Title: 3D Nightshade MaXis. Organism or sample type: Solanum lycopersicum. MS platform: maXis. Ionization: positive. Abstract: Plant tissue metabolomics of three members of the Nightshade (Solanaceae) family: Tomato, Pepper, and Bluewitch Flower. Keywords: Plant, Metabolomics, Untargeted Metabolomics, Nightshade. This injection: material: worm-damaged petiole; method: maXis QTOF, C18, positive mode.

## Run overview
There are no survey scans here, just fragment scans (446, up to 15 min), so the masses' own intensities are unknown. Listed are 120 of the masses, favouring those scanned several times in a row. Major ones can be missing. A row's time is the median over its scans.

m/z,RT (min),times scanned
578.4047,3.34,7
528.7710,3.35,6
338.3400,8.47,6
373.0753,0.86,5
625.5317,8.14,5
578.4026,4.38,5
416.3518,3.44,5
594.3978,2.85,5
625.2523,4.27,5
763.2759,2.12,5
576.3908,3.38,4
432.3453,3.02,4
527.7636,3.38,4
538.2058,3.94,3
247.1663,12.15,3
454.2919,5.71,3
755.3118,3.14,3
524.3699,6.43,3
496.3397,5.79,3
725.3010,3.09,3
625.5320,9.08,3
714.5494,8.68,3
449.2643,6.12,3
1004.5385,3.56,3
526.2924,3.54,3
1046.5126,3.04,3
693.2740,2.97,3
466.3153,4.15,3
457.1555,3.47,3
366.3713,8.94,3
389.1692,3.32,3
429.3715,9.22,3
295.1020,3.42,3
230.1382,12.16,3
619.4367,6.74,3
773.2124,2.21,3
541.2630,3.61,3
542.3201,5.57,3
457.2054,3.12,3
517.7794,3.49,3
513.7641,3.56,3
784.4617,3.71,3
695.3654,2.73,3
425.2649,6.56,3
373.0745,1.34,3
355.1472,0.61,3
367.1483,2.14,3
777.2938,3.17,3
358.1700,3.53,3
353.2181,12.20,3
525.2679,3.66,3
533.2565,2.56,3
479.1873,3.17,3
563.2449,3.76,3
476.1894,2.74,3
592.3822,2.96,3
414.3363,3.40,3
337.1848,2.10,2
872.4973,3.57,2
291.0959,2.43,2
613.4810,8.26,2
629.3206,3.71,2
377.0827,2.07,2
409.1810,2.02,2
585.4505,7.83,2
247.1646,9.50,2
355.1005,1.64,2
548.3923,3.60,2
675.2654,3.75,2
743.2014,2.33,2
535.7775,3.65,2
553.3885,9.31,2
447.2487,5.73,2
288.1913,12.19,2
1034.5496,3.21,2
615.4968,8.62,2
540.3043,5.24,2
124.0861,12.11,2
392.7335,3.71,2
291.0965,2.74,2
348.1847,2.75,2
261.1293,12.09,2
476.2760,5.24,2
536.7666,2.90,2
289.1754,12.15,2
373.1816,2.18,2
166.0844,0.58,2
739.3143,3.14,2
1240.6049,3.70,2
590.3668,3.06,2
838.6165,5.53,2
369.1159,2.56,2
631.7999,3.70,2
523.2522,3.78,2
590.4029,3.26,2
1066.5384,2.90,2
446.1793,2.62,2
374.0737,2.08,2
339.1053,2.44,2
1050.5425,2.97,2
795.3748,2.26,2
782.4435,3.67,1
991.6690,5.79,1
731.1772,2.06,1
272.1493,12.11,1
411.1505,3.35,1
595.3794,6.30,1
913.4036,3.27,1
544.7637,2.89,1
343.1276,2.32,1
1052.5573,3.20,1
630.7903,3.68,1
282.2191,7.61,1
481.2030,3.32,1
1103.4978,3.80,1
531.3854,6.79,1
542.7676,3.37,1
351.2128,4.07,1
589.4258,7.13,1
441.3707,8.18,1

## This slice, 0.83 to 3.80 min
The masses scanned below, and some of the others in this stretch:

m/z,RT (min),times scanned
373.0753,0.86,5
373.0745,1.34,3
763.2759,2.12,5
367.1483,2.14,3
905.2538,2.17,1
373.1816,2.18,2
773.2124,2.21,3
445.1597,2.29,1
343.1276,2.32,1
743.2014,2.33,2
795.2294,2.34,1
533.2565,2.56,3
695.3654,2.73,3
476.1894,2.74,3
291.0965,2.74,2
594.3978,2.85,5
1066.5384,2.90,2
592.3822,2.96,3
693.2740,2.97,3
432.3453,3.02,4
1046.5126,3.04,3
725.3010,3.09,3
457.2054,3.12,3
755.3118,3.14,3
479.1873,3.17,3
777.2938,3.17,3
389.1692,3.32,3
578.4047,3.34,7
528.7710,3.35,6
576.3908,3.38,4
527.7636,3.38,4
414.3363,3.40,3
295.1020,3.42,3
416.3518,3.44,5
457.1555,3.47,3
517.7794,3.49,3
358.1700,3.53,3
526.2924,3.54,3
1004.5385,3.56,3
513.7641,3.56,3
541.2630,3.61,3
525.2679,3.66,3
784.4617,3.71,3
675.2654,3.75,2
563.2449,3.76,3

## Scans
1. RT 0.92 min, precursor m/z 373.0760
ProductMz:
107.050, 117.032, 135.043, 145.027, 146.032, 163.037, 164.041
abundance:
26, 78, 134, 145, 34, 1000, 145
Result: C15H17O11+; most likely C15H16O11 as [M+H]+. No structure assigned. Confidence 0.99.
Fragment ions:
- 163.037 C9H7O3+
- 145.027 C9H5O2+
- 135.043 C8H7O2+
- 117.032 C8H5O+
Chance of each structure for C15H16O11 [M+H]+:
- 2-O-caffeoylglucaric acid, O=C(C=Cc1ccc(O)c(O)c1)OC(C(=O)O)C(O)C(O)C(O)C(=O)O (48%)
- 2-caffeoylaltraric acid, O=C(O)C(O)C(O)C(O)C(O)(C(=O)O)C(=O)C=Cc1ccc(O)c(O)c1 (8%)
- O=C(C=Cc1ccc(O)c(O)c1)OC(=O)C(O)C(O)C(O)C(O)C(=O)O (4%)
- other (40%)

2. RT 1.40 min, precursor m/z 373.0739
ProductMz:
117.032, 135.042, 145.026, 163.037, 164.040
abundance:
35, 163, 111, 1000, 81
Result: C15H17O11+; most likely C15H16O11 as [M+H]+. No structure assigned. Confidence 0.99.
Fragment ions:
- 163.037 C9H7O3+
- 145.026 C9H5O2+
Chance of each structure for C15H16O11 [M+H]+:
- 2-O-caffeoylglucaric acid, O=C(C=Cc1ccc(O)c(O)c1)OC(C(=O)O)C(O)C(O)C(O)C(=O)O (48%)
- 2-caffeoylaltraric acid, O=C(O)C(O)C(O)C(O)C(O)(C(=O)O)C(=O)C=Cc1ccc(O)c(O)c1 (8%)
- O=C(C=Cc1ccc(O)c(O)c1)OC(=O)C(O)C(O)C(O)C(O)C(=O)O (4%)
- other (40%)

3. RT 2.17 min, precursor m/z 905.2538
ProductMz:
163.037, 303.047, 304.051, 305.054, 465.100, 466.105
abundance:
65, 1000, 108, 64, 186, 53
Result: Ion formula C38H49O25+; adduct and structure open. Confidence 0.99. Class: Flavonoids.
Fragment ions:
- 465.100 C21H21O12+
- 303.047 C15H11O7+
- 163.037 C9H7O3+

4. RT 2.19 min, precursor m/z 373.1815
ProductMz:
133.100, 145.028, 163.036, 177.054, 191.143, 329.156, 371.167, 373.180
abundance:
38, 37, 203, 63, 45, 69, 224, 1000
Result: By mass alone: 133.100 C10H13+. Tentative formulas, best first: C16H30NaO8+, score 0.17.

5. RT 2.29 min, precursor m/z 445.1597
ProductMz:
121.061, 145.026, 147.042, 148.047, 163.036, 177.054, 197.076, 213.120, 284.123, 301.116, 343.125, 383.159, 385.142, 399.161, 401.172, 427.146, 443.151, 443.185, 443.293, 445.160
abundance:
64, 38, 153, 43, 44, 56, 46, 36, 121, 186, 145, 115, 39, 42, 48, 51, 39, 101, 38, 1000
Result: Precursor loses H2O to 427.146. Tentative formulas, best first: C18H31NaO9P+, score 0.21.

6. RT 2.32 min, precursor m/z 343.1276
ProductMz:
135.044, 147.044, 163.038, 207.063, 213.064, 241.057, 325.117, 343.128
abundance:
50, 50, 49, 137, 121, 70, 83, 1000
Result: Tentative composition C18H19N2O5+. Confidence 0.71.
Fragment ions:
- 343.128 C18H19N2O5+ precursor
- 325.117 C18H17N2O4+
- 213.064 C12H9N2O2+
- 207.063 C11H11O4+
- 163.038 C9H7O3+
- 147.044 C9H7O2+
- 135.044 C8H7O2+

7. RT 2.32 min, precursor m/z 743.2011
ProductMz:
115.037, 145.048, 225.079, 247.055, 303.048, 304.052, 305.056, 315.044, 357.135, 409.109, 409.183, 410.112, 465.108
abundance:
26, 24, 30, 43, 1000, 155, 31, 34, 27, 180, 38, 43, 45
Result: Ion formula C32H39O20+; adduct and structure open. Confidence 1.00. Class: Flavonoids.
Fragment ions:
- 409.109 C19H21O10+
- 303.048 C15H11O7+

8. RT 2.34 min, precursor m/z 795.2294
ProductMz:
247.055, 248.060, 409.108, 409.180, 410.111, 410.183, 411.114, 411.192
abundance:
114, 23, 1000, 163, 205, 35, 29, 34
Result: Ion formula C34H44NaO20+; adduct and structure open. Confidence 0.97.
Fragment ions:
- 247.055 C11H12NaO5+

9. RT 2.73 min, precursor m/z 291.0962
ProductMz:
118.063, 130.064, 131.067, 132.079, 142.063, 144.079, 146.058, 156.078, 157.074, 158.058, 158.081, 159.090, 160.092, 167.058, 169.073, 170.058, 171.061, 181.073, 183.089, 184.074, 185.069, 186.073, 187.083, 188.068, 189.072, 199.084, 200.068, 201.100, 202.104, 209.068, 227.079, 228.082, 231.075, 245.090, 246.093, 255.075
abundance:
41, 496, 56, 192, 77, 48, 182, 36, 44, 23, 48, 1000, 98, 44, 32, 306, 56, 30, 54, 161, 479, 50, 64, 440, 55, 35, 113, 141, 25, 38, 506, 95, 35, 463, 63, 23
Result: Ion formula C14H15N2O5+; adduct and structure open. Confidence 1.00.
Fragment ions:
- 245.090 C13H13N2O3+
- 227.079 C13H11N2O2+
- 201.100 C12H13N2O+
- 200.068 C12H10NO2+
- 188.068 C11H10NO2+
- 185.069 C11H9N2O+
- 183.089 C12H11N2+
- 170.058 C11H8NO+
- 159.090 C10H11N2+
- 157.074 C10H9N2+
- 146.058 C9H8NO+
- 144.079 C10H10N+
- 142.063 C10H8N+
- 132.079 C9H10N+
- 130.064 C9H8N+
- 118.063 C8H8N+

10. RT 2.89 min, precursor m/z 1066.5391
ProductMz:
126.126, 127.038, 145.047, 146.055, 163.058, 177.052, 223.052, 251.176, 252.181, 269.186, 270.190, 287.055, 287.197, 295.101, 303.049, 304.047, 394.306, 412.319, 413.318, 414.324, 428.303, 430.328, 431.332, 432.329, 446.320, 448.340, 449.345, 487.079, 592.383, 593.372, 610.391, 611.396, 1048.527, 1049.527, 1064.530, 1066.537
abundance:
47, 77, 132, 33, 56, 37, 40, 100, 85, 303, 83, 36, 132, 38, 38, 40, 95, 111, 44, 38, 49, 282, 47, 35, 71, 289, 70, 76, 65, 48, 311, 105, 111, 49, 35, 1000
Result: C50H84NO23+; most likely C50H83NO23 as [M+H]+. No structure assigned. Confidence 0.94. Class: Steroids and steroid derivatives.
Fragment ions:
- 1049.527 C50H83NO22+•
- 1048.527 C50H82NO22+
- 610.391 C33H56NO9+
- 592.383 C33H54NO8+
- 448.340 C27H46NO4+
- 432.329 C23H46NO6+
- 430.328 C27H44NO3+
- 428.303 C31H40O+•
- 414.324 C31H42+•
- 413.318 C31H41+
- 412.319 C27H42NO2+
- 394.306 C27H40NO+
- 304.047 C7H14NO12+
- 303.049 C15H11O7+
- 295.101 C11H19O9+
- 287.197 C19H27O2+
- 269.186 C19H25O+
- 251.176 C19H23+
- 177.052 C10H9O3+
- 163.058 C6H11O5+
- 145.047 C6H9O4+
- 127.038 C6H7O3+
- 126.126 C8H16N+
Chance of each structure for C50H83NO23 [M+H]+:
- CC1CCC2(NC1)OC1CC3C4CC(O)C5(O)CC(OC6OC(CO)C(OC7OC(CO)C(O)C(OC8OCC(O)C(O)C8O)C7OC7OC(CO)C(O)C(O)C7O)C(O)C6O)CCC5(C)C4CCC3(C)C1C2C (in silico) (10%)
- CC1CCC2(NC1)OC1CC3C4CC(O)C5CC(OC6OC(CO)C(OC7OC(CO)C(O)C(OC8OCC(O)C(O)C8O)C7OC7OC(CO)C(O)C(O)C7O)C(O)C6O)C(O)CC5(C)C4CCC3(C)C1C2C (in silico) (5%)
- CC1CNC2C(C)C3C(CC4C5CCC6CC(OC7OC(CO)C(OC8OC(CO)C(O)C(OC9OCC(O)C(O)C9O)C8OC8OC(CO)C(O)C(O)C8O)C(O)C7O)CCC6(C)C5CCC43C)OC2(O)C1O (3%)
- other (82%)

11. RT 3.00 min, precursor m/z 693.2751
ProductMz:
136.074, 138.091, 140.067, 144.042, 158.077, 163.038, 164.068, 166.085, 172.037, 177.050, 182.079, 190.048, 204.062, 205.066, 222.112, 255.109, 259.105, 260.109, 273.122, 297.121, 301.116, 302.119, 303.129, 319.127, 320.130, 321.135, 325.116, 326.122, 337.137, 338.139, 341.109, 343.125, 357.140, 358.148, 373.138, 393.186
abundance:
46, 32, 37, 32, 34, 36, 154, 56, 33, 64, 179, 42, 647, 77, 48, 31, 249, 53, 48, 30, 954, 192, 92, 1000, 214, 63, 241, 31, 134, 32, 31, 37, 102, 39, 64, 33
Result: C35H41N4O11+; most likely C35H40N4O11 as [M+H]+. No structure assigned. Confidence 0.79.
Fragment ions:
- 357.140 C19H21N2O5+
- 337.137 C16H21N2O6+
- 325.116 C18H17N2O4+
- 319.127 C16H19N2O5+
- 301.116 C16H17N2O4+
- 273.122 C15H17N2O3+
- 259.105 C14H15N2O3+
- 222.112 C12H16NO3+
- 190.048 C10H8NO3+
- 182.079 C9H12NO3+
- 177.050 C5H9N2O5+
- 166.085 C9H12NO2+
- 164.068 C7H8N4O+•
- 136.074 C8H10NO+
Chance of each structure for C35H40N4O11 [M+H]+:
- COC(=O)C1C(=O)c2c([nH]c(Cc3[nH]c(C=O)c(C)c3CCO)c2C)C1c1[nH]c(C=C2NC(=O)C(C(O)C(O)O)=C2C)c(C)c1CCC(=O)O (in silico) (5%)
- COC(=O)C1C(=O)c2c([nH]c(Cc3[nH]c(C=O)c(C)c3CCO)c2C)C1c1[nH]c(C=C2NC(=O)C(C(O)CO)=C2CO)c(C)c1CCC(=O)O (in silico) (5%)
- other (90%)

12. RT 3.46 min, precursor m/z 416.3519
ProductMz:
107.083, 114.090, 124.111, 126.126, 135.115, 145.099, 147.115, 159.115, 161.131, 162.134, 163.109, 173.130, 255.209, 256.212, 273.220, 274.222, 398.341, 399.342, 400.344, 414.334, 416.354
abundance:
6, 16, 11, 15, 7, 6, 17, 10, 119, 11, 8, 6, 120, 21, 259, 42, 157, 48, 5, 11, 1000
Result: C27H45NO2, seen as [M+H]+. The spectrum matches Tomatidine, CC1CCC2(NC1)OC1CC3C4CCC5CC(O)CCC5(C)C4CCC3(C)C1C2C (MSI level 2).
Fragment ions:
- 398.341 C27H44NO+
- 273.220 C19H29O+
- 255.209 C19H27+
- 161.131 C12H17+
- 159.115 C12H15+
- 147.115 C11H15+
- 145.099 C11H13+
- 135.115 C10H15+
- 126.126 C8H16N+
- 124.111 C8H14N+
- 114.090 C6H12NO+

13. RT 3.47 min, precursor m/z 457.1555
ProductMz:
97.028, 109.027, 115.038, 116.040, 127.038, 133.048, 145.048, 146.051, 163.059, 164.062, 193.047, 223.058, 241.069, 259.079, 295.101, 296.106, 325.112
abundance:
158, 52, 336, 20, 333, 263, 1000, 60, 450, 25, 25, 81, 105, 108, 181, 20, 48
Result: Ion formula C17H29O14+; adduct and structure open. Confidence 0.97. Class: Organooxygen compounds.
Fragment ions:
- 325.112 C12H21O10+
- 295.101 C11H19O9+
- 259.079 C11H15O7+
- 241.069 C11H13O6+
- 223.058 C11H11O5+
- 163.059 C6H11O5+
- 145.048 C6H9O4+
- 133.048 C5H9O4+
- 127.038 C6H7O3+
- 115.038 C5H7O3+
- 109.027 C6H5O2+
- 97.028 C5H5O2+

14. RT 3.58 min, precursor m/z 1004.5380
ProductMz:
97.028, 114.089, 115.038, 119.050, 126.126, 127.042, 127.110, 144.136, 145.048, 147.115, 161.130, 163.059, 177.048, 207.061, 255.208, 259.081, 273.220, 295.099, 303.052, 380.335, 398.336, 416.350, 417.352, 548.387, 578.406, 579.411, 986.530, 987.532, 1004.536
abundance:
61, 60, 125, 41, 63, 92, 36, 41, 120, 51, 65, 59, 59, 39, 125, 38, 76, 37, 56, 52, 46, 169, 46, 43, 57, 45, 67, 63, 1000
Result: C49H82NO20+; most likely C49H81NO20 as [M+H]+. No structure assigned. Confidence 0.97.
Fragment ions:
- 1004.536 C49H82NO20+ precursor
- 987.532 C49H81NO19+•
- 986.530 C49H80NO19+
- 579.411 C33H57NO7+•
- 416.350 C27H46NO2+
- 398.336 C27H44NO+
- 303.052 C8H15O12+
- 295.099 C11H19O9+
- 273.220 C19H29O+
- 259.081 C11H15O7+
- 255.208 C19H27+
- 163.059 C6H11O5+
- 161.130 C12H17+
- 147.115 C11H15+
- 145.048 C6H9O4+
- 127.110 C8H15O+
- 127.042 C9H5N+•
- 126.126 C8H16N+
- 115.038 C5H7O3+
- 97.028 C5H5O2+
Chance of each structure for C49H81NO20 [M+H]+:
- CC1CCC2(NC1)OC1CC3C4CCC5CC(OC6OC(CO)C(OC7OC(CO)C(O)C(OC8OCC(O)C(O)C8O)C7OC7OCC(O)C(O)C7O)C(O)C6O)CCC5(C)C4CCC3(C)C1C2C (in silico) (5%)
- CC1CCC2(NC1)OC1CC3C4CCC5CC(OC6OC(CO)C(OC7OC(CO)C(O)C(OC8OCC(O)C(O)C8O)C7O)C(OC7OCC(O)C(O)C7O)C6O)CCC5(C)C4CCC3(C)C1C2C (in silico) (3%)
- CC1CCC2(NC1)OC1CC3C4CCC5CC(OC6OC(CO)C(O)C(OC7OCC(O)C(OC8OC(CO)C(O)C(O)C8O)C7O)C6OC6OCC(O)C(O)C6O)CCC5(C)C4CCC3(C)C1C2C (in silico) (3%)
- other (89%)

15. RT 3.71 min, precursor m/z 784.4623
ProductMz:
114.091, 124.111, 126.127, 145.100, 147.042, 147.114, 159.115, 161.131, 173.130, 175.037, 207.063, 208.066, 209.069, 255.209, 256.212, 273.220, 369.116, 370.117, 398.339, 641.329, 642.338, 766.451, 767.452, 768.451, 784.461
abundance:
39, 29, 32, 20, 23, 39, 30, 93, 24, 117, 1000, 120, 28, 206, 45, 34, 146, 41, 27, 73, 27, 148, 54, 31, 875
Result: C44H66NO11+; most likely C44H65NO11 as [M+H]+. No structure assigned. Confidence 0.91.
Fragment ions:
- 784.461 C44H66NO11+ precursor
- 766.451 C44H64NO10+
- 641.329 C36H49O10+
- 369.116 C17H21O9+
- 255.209 C19H27+
- 207.063 C11H11O4+
- 175.037 C10H7O3+
- 161.131 C12H17+
Chance of each structure for C44H65NO11 [M+H]+:
- COc1cc(C=CC(=O)OCC2OC(OC3CCC4(C)C(CCC5C4CCC4(C)C5CC5OC6(CCC(C)CN6)C(C)C54)C3)C(O)C(O)C2O)cc(OC)c1O (in silico) (14%)
- COc1cc(C=CC(=O)OC2C(OC3CCC4(C)C(CCC5C4CCC4(C)C5CC5OC6(CCC(C)CN6)C(C)C54)C3)OC(CO)C(O)C2O)cc(OC)c1O (in silico) (5%)
- other (81%)

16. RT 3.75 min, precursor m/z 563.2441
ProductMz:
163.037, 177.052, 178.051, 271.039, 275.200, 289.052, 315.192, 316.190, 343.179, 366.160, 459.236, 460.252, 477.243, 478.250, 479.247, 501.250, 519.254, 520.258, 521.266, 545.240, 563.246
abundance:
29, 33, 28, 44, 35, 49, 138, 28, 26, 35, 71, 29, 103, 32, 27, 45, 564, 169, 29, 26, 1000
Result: C27H40NaO11+; most likely C27H40O11 as [M+Na]+. No structure assigned. Confidence 0.94.
Fragment ions:
- 563.246 C27H40NaO11+ precursor
- 519.254 C26H40NaO9+
- 459.236 C26H35O7+
- 275.200 C18H27O2+
- 271.039 C9H12NaO8+
- 163.037 C9H7O3+

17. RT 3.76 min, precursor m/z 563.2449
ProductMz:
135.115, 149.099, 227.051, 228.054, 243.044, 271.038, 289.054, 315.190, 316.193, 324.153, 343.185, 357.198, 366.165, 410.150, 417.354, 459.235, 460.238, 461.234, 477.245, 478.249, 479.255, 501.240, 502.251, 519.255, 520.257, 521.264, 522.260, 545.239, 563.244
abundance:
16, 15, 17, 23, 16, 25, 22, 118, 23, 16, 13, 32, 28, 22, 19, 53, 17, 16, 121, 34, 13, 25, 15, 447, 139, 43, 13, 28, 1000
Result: C27H40NaO11+; most likely C27H40O11 as [M+Na]+. No structure assigned. Confidence 0.94.
Fragment ions:
- 563.244 C27H40NaO11+ precursor
- 519.255 C26H40NaO9+
- 501.240 C26H38NaO8+
- 459.235 C26H35O7+
- 357.198 C20H30NaO4+
- 315.190 C18H28NaO3+
- 289.054 C11H13O9+

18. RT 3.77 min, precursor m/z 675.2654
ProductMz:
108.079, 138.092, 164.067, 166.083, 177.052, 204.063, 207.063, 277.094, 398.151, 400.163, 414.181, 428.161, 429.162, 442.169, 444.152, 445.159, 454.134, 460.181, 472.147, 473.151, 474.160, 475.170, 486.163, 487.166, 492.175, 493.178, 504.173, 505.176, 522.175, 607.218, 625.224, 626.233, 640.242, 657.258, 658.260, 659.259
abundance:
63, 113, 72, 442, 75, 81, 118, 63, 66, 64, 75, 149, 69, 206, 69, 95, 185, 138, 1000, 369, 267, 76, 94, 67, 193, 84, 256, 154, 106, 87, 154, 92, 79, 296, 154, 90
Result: C35H39N4O10+; most likely C35H38N4O10 as [M+H]+. No structure assigned. Confidence 0.93.
Fragment ions:
- 658.260 C35H38N4O9+•
- 625.224 C34H33N4O8+
- 505.176 C24H29N2O10+
- 487.166 C24H27N2O9+
- 474.160 C26H24N3O6+
- 472.147 C26H22N3O6+
- 460.181 C26H26N3O5+
- 454.134 C26H20N3O5+
- 444.152 C25H22N3O5+
- 428.161 C18H26N3O9+
- 398.151 C17H24N3O8+
- 277.094 C17H13N2O2+
- 207.063 C11H11O4+
- 204.063 C11H10NO3+

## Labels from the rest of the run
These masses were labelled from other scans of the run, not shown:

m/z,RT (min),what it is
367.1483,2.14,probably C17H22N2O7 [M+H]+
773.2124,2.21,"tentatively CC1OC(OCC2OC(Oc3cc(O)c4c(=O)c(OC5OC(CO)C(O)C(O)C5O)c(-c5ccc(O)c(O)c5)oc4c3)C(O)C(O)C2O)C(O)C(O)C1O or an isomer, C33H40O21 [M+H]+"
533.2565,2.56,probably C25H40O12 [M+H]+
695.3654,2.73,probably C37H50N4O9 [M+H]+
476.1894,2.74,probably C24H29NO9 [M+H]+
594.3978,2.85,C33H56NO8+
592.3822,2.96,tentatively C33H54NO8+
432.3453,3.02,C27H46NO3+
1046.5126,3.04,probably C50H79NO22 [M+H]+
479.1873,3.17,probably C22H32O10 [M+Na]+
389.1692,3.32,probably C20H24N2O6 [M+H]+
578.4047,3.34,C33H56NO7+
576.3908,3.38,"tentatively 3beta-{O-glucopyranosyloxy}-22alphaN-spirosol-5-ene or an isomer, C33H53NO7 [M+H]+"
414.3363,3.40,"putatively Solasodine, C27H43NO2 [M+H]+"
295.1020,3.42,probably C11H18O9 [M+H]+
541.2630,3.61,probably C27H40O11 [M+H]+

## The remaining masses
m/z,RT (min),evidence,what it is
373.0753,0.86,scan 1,probably C15H16O11 [M+H]+
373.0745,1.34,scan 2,probably C15H16O11 [M+H]+
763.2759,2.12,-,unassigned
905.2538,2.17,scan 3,C38H49O25+
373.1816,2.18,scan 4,unassigned
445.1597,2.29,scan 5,unassigned
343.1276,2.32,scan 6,tentatively C18H19N2O5+
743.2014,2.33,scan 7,C32H39O20+
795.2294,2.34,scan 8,C34H44NaO20+
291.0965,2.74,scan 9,C14H15N2O5+
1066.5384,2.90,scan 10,probably C50H83NO23 [M+H]+
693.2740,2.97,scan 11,probably C35H40N4O11 [M+H]+
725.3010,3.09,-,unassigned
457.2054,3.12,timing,probably [M+H]+ of the molecule that gives 479.1873 (C22H32O10)
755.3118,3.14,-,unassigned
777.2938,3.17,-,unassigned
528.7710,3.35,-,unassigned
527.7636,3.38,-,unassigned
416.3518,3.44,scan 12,"putatively Tomatidine, C27H45NO2 [M+H]+"
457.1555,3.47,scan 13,C17H29O14+
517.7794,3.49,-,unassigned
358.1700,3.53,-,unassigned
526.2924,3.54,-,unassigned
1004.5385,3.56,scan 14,probably C49H81NO20 [M+H]+
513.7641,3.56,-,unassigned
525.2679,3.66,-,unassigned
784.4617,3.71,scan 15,probably C44H65NO11 [M+H]+
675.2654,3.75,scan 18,probably C35H38N4O10 [M+H]+
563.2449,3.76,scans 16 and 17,probably C27H40O11 [M+Na]+

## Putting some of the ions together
- At 3.17 min, 2 masses probably come from one molecule, C22H32O10: 479.1873 [M+Na]+ and 457.2054 [M+H]+.